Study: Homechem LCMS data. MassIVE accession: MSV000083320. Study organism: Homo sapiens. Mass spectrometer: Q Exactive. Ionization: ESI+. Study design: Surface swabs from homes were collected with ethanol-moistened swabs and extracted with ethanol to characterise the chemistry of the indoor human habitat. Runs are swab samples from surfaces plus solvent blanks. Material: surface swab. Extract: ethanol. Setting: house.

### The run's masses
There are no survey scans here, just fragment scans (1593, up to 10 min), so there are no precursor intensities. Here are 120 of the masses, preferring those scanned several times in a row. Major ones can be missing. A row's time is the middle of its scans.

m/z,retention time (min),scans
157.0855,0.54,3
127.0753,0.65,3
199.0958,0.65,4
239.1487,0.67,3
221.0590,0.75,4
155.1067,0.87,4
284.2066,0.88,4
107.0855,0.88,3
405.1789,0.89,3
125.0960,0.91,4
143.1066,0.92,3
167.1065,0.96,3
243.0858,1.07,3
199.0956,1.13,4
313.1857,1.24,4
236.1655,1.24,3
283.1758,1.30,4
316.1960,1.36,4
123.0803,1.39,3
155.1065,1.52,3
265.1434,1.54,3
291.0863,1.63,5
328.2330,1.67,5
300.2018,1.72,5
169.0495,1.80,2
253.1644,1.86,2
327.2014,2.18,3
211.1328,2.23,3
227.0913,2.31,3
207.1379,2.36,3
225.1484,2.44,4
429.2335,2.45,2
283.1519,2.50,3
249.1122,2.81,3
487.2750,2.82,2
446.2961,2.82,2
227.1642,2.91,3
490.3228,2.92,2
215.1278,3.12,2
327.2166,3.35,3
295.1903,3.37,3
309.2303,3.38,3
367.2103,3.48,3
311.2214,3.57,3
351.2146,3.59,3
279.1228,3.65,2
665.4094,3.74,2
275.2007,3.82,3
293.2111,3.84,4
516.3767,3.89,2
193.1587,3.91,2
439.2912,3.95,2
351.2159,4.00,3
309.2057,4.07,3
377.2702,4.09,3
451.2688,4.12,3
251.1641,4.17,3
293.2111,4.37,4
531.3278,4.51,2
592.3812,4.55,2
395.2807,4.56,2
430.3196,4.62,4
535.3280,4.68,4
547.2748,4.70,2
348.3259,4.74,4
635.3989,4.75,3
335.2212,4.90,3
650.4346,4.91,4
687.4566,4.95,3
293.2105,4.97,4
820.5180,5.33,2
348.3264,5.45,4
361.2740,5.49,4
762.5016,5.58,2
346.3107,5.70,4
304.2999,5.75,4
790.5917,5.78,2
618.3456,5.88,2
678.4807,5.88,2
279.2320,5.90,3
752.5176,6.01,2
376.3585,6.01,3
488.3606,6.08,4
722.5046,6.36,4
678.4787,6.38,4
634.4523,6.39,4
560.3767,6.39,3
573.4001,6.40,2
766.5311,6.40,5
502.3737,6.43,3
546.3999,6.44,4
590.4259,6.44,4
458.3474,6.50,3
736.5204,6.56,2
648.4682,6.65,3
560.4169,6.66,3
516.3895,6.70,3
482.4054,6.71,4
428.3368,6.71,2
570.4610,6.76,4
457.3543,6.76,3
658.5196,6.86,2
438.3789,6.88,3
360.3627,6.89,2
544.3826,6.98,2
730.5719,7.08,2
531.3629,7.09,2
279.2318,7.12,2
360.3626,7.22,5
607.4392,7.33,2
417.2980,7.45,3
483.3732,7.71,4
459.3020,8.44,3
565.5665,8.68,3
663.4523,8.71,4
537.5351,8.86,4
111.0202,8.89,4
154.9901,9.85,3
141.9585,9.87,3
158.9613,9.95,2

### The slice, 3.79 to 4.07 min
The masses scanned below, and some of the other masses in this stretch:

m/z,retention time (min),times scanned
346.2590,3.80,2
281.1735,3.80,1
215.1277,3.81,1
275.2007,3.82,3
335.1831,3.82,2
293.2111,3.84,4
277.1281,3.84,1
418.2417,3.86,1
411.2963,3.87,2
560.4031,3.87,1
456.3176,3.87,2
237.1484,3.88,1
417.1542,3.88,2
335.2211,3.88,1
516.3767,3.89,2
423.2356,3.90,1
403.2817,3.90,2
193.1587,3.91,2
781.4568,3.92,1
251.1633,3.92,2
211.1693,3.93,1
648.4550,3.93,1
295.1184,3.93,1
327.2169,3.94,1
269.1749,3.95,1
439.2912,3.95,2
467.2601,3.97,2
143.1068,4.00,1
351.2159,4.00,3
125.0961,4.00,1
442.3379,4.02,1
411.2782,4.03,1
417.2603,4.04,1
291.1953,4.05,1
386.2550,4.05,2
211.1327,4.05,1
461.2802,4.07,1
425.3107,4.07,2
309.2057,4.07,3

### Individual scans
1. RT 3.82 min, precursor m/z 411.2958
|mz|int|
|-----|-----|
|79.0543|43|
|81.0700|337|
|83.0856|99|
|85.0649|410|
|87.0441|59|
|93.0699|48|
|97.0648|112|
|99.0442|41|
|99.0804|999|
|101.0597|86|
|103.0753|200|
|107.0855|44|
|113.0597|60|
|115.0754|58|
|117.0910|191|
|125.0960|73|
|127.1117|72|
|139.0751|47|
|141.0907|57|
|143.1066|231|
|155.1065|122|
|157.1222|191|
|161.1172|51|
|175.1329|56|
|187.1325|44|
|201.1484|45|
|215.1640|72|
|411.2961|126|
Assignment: Likely formula C20H42O8 ([M+H]+, ion C20H43O8+). This scan alone may not settle the call. (p = 0.74).
Peak formulas, by exact mass: 79.0543 C6H7+; 81.0700 C6H9+; 83.0856 C6H11+; 85.0649 C5H9O+; 87.0441 C4H7O2+; 93.0699 C7H9+; 97.0648 C6H9O+; 99.0442 C5H7O2+; 99.0804 C6H11O+; 101.0597 C5H9O2+; 103.0753 C5H11O2+; 107.0855 C8H11+; 113.0597 C6H9O2+; 115.0754 C6H11O2+; 117.0910 C6H13O2+; 125.0960 C8H13O+; 127.1117 C8H15O+; 139.0751 C8H11O2+; 141.0907 C8H13O2+; 143.1066 C8H15O2+; 155.1065 C9H15O2+; 157.1222 C9H17O2+; 161.1172 C8H17O3+; 175.1329 C9H19O3+; 187.1325 C10H19O3+; 201.1484 C11H21O3+; 215.1640 C12H23O3+; 411.2961 C20H43O8+ (precursor)

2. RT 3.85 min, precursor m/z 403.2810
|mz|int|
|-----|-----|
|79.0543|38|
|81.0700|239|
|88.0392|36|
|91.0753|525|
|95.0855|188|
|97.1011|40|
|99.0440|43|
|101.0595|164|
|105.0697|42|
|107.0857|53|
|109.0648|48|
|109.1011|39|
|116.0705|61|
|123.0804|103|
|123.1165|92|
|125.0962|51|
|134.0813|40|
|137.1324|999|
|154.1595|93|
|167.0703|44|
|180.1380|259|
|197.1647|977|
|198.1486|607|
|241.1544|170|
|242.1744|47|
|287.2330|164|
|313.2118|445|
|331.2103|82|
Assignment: Fragments with one fitting formula: 137.1324 C10H17+, 125.0962 C8H13O+, 123.1165 C9H15+, 123.0804 C8H11O+, 116.0705 C5H10NO2+, 107.0857 C8H11+, 101.0595 C5H9O2+, 95.0855 C7H11+, 91.0753 C4H11O2+, 81.0700 C6H9+. Candidate ion formulas, none certain: C20H39N2O6+, score 0.15. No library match.

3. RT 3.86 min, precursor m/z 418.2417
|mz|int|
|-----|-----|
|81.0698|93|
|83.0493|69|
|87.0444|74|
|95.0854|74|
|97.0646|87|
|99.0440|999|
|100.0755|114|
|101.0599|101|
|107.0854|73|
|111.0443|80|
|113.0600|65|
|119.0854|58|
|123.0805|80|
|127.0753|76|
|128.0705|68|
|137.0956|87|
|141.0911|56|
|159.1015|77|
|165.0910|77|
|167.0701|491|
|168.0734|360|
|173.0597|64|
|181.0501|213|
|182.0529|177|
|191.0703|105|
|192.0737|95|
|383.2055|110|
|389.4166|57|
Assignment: Precursor loses H2O + NH3 to 383.2055. Fragments with one fitting formula: 165.0910 C10H13O2+, 159.1015 C8H15O3+, 141.0911 C8H13O2+, 137.0956 C9H13O+, 128.0705 C6H10NO2+, 127.0753 C7H11O2+, 123.0805 C8H11O+, 119.0854 C9H11+, 113.0600 C6H9O2+, 111.0443 C6H7O2+, 107.0854 C8H11+, 101.0599 C5H9O2+, 100.0755 C5H10NO+, 99.0440 C5H7O2+, 97.0646 C6H9O+, 95.0854 C7H11+, 87.0444 C4H7O2+, 83.0493 C5H7O+, 81.0698 C6H9+. No confident formula. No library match.

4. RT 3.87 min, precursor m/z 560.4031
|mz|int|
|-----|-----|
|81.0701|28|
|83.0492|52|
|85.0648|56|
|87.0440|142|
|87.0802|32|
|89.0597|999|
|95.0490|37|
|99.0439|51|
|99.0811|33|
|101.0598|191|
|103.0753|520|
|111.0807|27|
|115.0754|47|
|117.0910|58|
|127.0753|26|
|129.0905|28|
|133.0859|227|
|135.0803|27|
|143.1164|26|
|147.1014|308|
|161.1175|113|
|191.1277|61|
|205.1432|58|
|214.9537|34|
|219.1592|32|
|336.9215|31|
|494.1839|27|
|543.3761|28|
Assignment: Fragments with one fitting formula: 161.1175 C8H17O3+, 147.1014 C7H15O3+, 133.0859 C6H13O3+, 117.0910 C6H13O2+, 103.0753 C5H11O2+, 101.0598 C5H9O2+, 99.0439 C5H7O2+, 89.0597 C4H9O2+, 87.0440 C4H7O2+, 85.0648 C5H9O+, 83.0492 C5H7O+. Possible markers: 133.0859 (polyethylene glycol unit), 89.0597 (polyethylene glycol unit). No confident formula. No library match.

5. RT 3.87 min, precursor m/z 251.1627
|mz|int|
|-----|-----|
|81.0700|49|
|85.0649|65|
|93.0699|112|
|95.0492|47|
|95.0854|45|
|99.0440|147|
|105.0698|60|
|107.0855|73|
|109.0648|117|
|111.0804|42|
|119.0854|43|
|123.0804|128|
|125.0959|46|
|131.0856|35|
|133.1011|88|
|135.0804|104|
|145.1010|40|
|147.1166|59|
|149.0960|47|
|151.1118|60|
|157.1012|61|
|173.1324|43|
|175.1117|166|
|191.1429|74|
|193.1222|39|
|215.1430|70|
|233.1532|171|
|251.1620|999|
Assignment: Precursor loses H2O to 233.1532. Fragments with one fitting formula: 173.1324 C13H17+, 151.1118 C10H15O+, 149.0960 C10H13O+, 147.1166 C11H15+, 145.1010 C11H13+, 135.0804 C9H11O+, 133.1011 C10H13+, 131.0856 C10H11+, 125.0959 C8H13O+, 123.0804 C8H11O+, 119.0854 C9H11+, 111.0804 C7H11O+, 109.0648 C7H9O+, 107.0855 C8H11+, 105.0698 C8H9+, 99.0440 C5H7O2+, 95.0854 C7H11+, 95.0492 C6H7O+, 93.0699 C7H9+, 85.0649 C5H9O+, 81.0700 C6H9+. No confident formula. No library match.

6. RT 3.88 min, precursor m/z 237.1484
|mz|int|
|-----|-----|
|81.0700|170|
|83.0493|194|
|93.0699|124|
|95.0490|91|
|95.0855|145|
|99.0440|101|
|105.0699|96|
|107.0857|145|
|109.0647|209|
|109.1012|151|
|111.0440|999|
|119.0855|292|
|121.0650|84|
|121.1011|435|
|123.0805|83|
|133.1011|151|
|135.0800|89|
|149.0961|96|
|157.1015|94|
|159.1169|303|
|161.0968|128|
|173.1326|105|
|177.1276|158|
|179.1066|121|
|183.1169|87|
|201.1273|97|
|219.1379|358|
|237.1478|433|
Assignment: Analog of 7-methylidene-10-oxo-4-propan-2-ylundec-5-enoic acid (C=C(C=CC(CCC(=O)O)C(C)C)CCC(C)=O); mass difference -16.0313, -CH4. Formula C14H20O3, [M+H]+. The scaffold is a hypothesis.
Peak formulas, by exact mass: 81.0700 C6H9+; 93.0699 C7H9+; 95.0490 C6H7O+; 95.0855 C7H11+; 99.0440 C5H7O2+; 105.0699 C8H9+; 107.0857 C8H11+; 109.0647 C7H9O+; 109.1012 C8H13+; 111.0440 C6H7O2+; 119.0855 C9H11+; 121.0650 C8H9O+; 121.1011 C9H13+; 123.0805 C8H11O+; 133.1011 C10H13+; 157.1015 C12H13+; 159.1169 C12H15+ (loss of C2H6O3); 161.0968 C11H13O+ (loss of C3H8O2); 173.1326 C13H17+ (loss of CH2O2 + H2O); 177.1276 C12H17O+ (loss of C2H4O2); 179.1066 C11H15O2+ (loss of C3H6O); 183.1169 C14H15+ (loss of 3 H2O); 201.1273 C14H17O+ (loss of 2 H2O); 219.1379 C14H19O2+ (loss of H2O); 237.1478 C14H21O3+ (precursor)

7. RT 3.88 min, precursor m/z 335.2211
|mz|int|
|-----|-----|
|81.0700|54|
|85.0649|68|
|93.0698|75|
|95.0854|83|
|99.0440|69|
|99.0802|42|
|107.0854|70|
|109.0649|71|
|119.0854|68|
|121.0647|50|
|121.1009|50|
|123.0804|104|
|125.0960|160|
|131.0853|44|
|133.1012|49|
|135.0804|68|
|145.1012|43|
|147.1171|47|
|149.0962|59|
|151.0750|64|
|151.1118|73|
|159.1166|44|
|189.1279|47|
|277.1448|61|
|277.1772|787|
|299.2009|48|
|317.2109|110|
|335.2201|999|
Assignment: The ion is C20H31O4+. This scan alone may not settle the call.

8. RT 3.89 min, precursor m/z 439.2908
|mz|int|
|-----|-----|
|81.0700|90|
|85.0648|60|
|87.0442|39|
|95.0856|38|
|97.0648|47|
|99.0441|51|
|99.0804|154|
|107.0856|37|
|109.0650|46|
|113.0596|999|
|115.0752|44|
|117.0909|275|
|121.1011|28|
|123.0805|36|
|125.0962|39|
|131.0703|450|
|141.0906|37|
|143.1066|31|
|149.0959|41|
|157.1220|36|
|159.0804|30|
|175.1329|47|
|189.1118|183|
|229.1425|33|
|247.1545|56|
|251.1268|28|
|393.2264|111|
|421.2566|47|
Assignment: Fragments with one fitting formula: 131.0703 C6H11O3+, 117.0909 C6H13O2+, 113.0596 C6H9O2+, 99.0804 C6H11O+, 99.0441 C5H7O2+, 85.0648 C5H9O+, 81.0700 C6H9+. Candidate ion formulas, none certain: C21H43O9+, score 0.37; C22H39N4O5+, score 0.12. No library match.

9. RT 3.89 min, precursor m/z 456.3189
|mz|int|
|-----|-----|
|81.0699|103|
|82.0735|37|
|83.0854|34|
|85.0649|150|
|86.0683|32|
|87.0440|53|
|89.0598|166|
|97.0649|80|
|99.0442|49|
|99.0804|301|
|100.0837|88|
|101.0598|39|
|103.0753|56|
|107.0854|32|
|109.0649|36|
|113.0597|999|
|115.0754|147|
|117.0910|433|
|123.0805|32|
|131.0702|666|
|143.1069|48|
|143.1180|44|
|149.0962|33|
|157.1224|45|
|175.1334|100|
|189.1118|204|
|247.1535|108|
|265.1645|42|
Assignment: Fragments with one fitting formula: 131.0702 C6H11O3+, 117.0910 C6H13O2+, 115.0754 C6H11O2+, 113.0597 C6H9O2+, 103.0753 C5H11O2+, 99.0804 C6H11O+, 97.0649 C6H9O+, 89.0598 C4H9O2+, 87.0440 C4H7O2+, 85.0649 C5H9O+, 81.0699 C6H9+. Possible markers: 89.0598 (polyethylene glycol unit). No confident formula. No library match.

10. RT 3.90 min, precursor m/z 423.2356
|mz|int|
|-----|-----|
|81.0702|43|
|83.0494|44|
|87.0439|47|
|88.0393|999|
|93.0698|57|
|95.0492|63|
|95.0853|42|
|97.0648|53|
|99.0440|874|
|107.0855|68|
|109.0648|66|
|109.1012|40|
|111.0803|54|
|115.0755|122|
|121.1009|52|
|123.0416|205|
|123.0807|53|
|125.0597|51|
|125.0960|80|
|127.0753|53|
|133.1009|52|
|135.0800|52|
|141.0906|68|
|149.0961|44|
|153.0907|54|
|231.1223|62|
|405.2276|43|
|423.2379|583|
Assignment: Fragments with one fitting formula: 141.0906 C8H13O2+, 135.0800 C9H11O+, 133.1009 C10H13+, 127.0753 C7H11O2+, 125.0960 C8H13O+, 125.0597 C7H9O2+, 123.0807 C8H11O+, 121.1009 C9H13+, 115.0755 C6H11O2+, 111.0803 C7H11O+, 109.0648 C7H9O+, 107.0855 C8H11+, 99.0440 C5H7O2+, 97.0648 C6H9O+, 95.0492 C6H7O+, 93.0698 C7H9+, 88.0393 C3H6NO2+. No confident formula. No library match.

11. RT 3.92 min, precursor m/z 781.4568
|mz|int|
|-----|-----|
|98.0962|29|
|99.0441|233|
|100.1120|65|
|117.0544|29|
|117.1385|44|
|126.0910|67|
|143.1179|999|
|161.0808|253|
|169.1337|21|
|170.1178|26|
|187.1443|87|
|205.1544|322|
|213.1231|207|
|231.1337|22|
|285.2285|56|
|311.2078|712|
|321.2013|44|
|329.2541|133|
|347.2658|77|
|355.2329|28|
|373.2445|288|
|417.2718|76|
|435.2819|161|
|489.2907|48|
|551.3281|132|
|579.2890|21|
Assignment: Best ion formula, uncertain: C38H69O16+. Another ion of the same compound would help confirm this. Some main peaks are unassigned, so the spectrum may be mixed.

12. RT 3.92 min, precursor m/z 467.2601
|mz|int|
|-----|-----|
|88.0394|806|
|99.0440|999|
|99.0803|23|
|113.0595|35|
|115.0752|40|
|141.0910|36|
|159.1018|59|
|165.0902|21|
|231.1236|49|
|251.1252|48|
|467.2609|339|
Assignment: Best ion formula, uncertain: C23H40NaO8+. This scan alone may not settle the call. (p = 0.61).
Peak formulas, by exact mass: 99.0440 C5H7O2+; 115.0752 C6H11O2+; 159.1018 C8H15O3+; 231.1236 C11H19O5+; 251.1252 C12H20NaO4+; 467.2609 C23H40NaO8+ (precursor)

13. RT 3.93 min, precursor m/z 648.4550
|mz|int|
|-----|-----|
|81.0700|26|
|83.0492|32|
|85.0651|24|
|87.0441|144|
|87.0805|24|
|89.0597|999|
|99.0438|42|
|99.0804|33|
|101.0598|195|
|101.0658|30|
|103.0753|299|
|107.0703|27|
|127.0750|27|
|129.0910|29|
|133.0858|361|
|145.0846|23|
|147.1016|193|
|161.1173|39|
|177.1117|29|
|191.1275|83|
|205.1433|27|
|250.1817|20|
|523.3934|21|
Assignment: Likely formula C30H62O13 ([M+NH4]+, ion C30H66NO13+). (p = 0.87). Likely class: Organooxygen compounds.
Peak formulas, by exact mass: 87.0441 C4H7O2+; 89.0597 C4H9O2+; 99.0438 C5H7O2+; 101.0598 C5H9O2+; 103.0753 C5H11O2+; 133.0858 C6H13O3+; 147.1016 C7H15O3+; 191.1275 C9H19O4+

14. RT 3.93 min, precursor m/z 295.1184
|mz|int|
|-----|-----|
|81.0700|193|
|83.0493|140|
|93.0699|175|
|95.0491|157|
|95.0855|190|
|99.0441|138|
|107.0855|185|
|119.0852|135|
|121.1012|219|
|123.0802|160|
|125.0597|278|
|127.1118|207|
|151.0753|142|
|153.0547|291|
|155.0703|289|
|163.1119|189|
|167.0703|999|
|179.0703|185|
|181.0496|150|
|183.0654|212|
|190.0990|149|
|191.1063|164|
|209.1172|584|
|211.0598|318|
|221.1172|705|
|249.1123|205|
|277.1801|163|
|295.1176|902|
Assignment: Best ion formula, uncertain: C15H19O6+. (p = 0.79).
Peak formulas, by exact mass: 81.0700 C6H9+; 83.0493 C5H7O+; 93.0699 C7H9+; 95.0491 C6H7O+; 95.0855 C7H11+; 99.0441 C5H7O2+; 107.0855 C8H11+; 119.0852 C9H11+; 121.1012 C9H13+; 123.0802 C8H11O+; 125.0597 C7H9O2+; 127.1118 C8H15O+; 151.0753 C9H11O2+; 153.0547 C8H9O3+; 155.0703 C8H11O3+; 163.1119 C11H15O+; 167.0703 C9H11O3+; 179.0703 C10H11O3+; 181.0496 C9H9O4+; 183.0654 C9H11O4+; 190.0990 C12H14O2+•; 191.1063 C12H15O2+; 209.1172 C12H17O3+ (loss of C3H2O3); 211.0598 C10H11O5+ (loss of C5H8O); 221.1172 C13H17O3+ (loss of C2H2O3); 249.1123 C14H17O4+ (loss of CH2O2); 295.1176 C15H19O6+ (precursor)
Candidates for C15H18O6 [M+H]+, with the chance of each: Tutin, C=C(C)C1C2OC(=O)C1C1(O)C3OC3C3(CO3)C1(C)C2O: 0.12; Corianin, C=C(C)C1C2OC(=O)C1C1(O)C3OC3C3(O)COC2C31C: 0.04; none of these: 0.84

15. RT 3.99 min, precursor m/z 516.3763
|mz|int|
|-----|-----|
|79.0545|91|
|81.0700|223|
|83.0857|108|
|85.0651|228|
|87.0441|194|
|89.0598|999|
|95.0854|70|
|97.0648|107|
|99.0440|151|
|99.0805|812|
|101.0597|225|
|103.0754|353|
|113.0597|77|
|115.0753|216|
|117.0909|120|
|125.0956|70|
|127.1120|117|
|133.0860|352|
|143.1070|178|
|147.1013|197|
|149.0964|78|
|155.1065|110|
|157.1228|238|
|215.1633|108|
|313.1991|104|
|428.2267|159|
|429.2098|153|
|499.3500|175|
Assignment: Precursor loses NH3 to 499.3500. Fragments with one fitting formula: 157.1228 C9H17O2+, 155.1065 C9H15O2+, 149.0964 C10H13O+, 147.1013 C7H15O3+, 143.1070 C8H15O2+, 133.0860 C6H13O3+, 127.1120 C8H15O+, 125.0956 C8H13O+, 117.0909 C6H13O2+, 115.0753 C6H11O2+, 113.0597 C6H9O2+, 103.0754 C5H11O2+, 101.0597 C5H9O2+, 99.0805 C6H11O+, 99.0440 C5H7O2+, 97.0648 C6H9O+, 95.0854 C7H11+, 89.0598 C4H9O2+, 87.0441 C4H7O2+, 85.0651 C5H9O+, 83.0857 C6H11+, 81.0700 C6H9+, 79.0545 C6H7+. Possible markers: 133.0860 (polyethylene glycol unit), 89.0598 (polyethylene glycol unit). No confident formula. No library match.

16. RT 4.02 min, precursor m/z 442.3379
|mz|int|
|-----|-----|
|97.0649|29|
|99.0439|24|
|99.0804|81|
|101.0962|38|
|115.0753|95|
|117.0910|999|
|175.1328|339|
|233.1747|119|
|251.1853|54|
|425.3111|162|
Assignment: Likely PPG (7), CC(O)COC(C)COC(C)COC(C)COC(C)COC(C)COC(C)CO (C21H44O8, [M+NH4]+). (p = 0.76). Likely class: Organooxygen compounds.
Peak formulas, by exact mass: 99.0804 C6H11O+; 115.0753 C6H11O2+; 117.0910 C6H13O2+; 175.1328 C9H19O3+; 233.1747 C12H25O4+; 251.1853 C12H27O5+; 425.3111 C21H45O8+ (loss of NH3)
Candidates for C21H44O8 [M+NH4]+, with the chance of each: PPG (7), CC(O)COC(C)COC(C)COC(C)COC(C)COC(C)COC(C)CO: 0.76; CC(O)COCC(C)OCC(C)OCC(C)OCC(C)OCC(C)OCC(C)O: 0.04; none of these: 0.20

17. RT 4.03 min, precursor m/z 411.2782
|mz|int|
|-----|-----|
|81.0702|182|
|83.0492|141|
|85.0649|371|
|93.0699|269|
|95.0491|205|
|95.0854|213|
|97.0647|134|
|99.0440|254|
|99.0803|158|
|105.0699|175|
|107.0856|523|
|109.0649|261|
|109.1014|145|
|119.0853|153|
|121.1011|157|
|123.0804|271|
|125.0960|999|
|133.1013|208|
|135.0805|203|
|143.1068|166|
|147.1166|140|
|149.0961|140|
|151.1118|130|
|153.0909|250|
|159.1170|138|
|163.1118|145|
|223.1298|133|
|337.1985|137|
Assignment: Fragments with one fitting formula: 163.1118 C11H15O+, 159.1170 C12H15+, 153.0909 C9H13O2+, 151.1118 C10H15O+, 149.0961 C10H13O+, 147.1166 C11H15+, 143.1068 C8H15O2+, 135.0805 C9H11O+, 133.1013 C10H13+, 125.0960 C8H13O+, 123.0804 C8H11O+, 121.1011 C9H13+, 119.0853 C9H11+, 109.1014 C8H13+, 109.0649 C7H9O+, 107.0856 C8H11+, 105.0699 C8H9+, 99.0803 C6H11O+, 99.0440 C5H7O2+, 97.0647 C6H9O+, 95.0854 C7H11+, 95.0491 C6H7O+, 93.0699 C7H9+, 85.0649 C5H9O+, 83.0492 C5H7O+, 81.0702 C6H9+. No confident formula. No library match.

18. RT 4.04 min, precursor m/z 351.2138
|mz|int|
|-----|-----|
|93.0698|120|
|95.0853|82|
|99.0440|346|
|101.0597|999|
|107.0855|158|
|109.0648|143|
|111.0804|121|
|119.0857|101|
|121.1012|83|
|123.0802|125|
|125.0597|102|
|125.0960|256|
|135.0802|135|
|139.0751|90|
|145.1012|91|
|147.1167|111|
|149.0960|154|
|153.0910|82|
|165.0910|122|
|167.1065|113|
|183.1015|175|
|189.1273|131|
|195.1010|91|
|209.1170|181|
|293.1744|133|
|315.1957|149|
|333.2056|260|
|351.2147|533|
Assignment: Fragments with one fitting formula: 153.0910 C9H13O2+, 149.0960 C10H13O+, 147.1167 C11H15+, 145.1012 C11H13+, 135.0802 C9H11O+, 125.0960 C8H13O+, 125.0597 C7H9O2+, 123.0802 C8H11O+, 121.1012 C9H13+, 119.0857 C9H11+, 111.0804 C7H11O+, 109.0648 C7H9O+, 107.0855 C8H11+, 101.0597 C5H9O2+, 99.0440 C5H7O2+, 95.0853 C7H11+, 93.0698 C7H9+. Candidate ion formulas, none certain: C18H32NaO5+, score 0.44. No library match.

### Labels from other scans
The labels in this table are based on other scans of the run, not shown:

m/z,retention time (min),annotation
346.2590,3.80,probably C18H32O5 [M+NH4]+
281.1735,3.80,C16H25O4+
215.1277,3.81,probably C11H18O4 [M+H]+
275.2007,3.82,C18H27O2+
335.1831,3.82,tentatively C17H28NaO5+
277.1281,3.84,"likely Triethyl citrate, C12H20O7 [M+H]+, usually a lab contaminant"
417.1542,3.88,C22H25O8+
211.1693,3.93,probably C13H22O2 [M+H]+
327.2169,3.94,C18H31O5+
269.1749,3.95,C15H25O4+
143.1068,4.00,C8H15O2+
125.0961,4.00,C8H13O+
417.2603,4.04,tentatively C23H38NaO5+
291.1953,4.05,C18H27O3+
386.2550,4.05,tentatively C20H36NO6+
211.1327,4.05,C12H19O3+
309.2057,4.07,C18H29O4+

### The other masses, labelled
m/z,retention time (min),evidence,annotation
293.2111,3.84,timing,probably [M+H-2H2O]+ of the molecule that gives 346.2590 (C18H32O5)
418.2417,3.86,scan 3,unknown
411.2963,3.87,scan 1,probably C20H42O8 [M+H]+
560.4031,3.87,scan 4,unknown
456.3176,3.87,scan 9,unknown
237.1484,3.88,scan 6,probably C14H20O3 [M+H]+
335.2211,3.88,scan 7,probably C20H31O4+
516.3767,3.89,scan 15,unknown
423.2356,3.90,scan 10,unknown
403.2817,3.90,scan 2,unknown
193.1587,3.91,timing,probably [M+H-H2O]+ of the molecule that gives 211.1693 (C13H22O2)
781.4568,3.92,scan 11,tentatively C38H69O16+ (the spectrum may be mixed)
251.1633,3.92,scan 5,unknown
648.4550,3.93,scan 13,probably C30H62O13 [M+NH4]+
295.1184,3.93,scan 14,tentatively C15H19O6+
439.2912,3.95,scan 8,unknown
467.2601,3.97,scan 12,tentatively C23H40NaO8+
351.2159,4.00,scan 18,unknown
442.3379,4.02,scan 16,"likely PPG (7), C21H44O8 [M+NH4]+, usually a lab contaminant"
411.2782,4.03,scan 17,unknown
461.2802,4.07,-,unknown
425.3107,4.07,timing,"probably [M+H]+ of the molecule that gives 442.3379 (likely PPG (7)), usually a lab contaminant"

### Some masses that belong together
- At 3.80 min, 2 masses probably come from one molecule, C18H32O5: 346.2590 [M+NH4]+ and 293.2111 [M+H-2H2O]+.
- At 3.93 min, 2 masses probably come from one molecule, C13H22O2: 211.1693 [M+H]+ and 193.1587 [M+H-H2O]+.
- At 4.02 min, 2 masses probably come from one molecule, likely PPG (7) (C21H44O8), usually a lab contaminant: 442.3379 [M+NH4]+ and 425.3107 [M+H]+.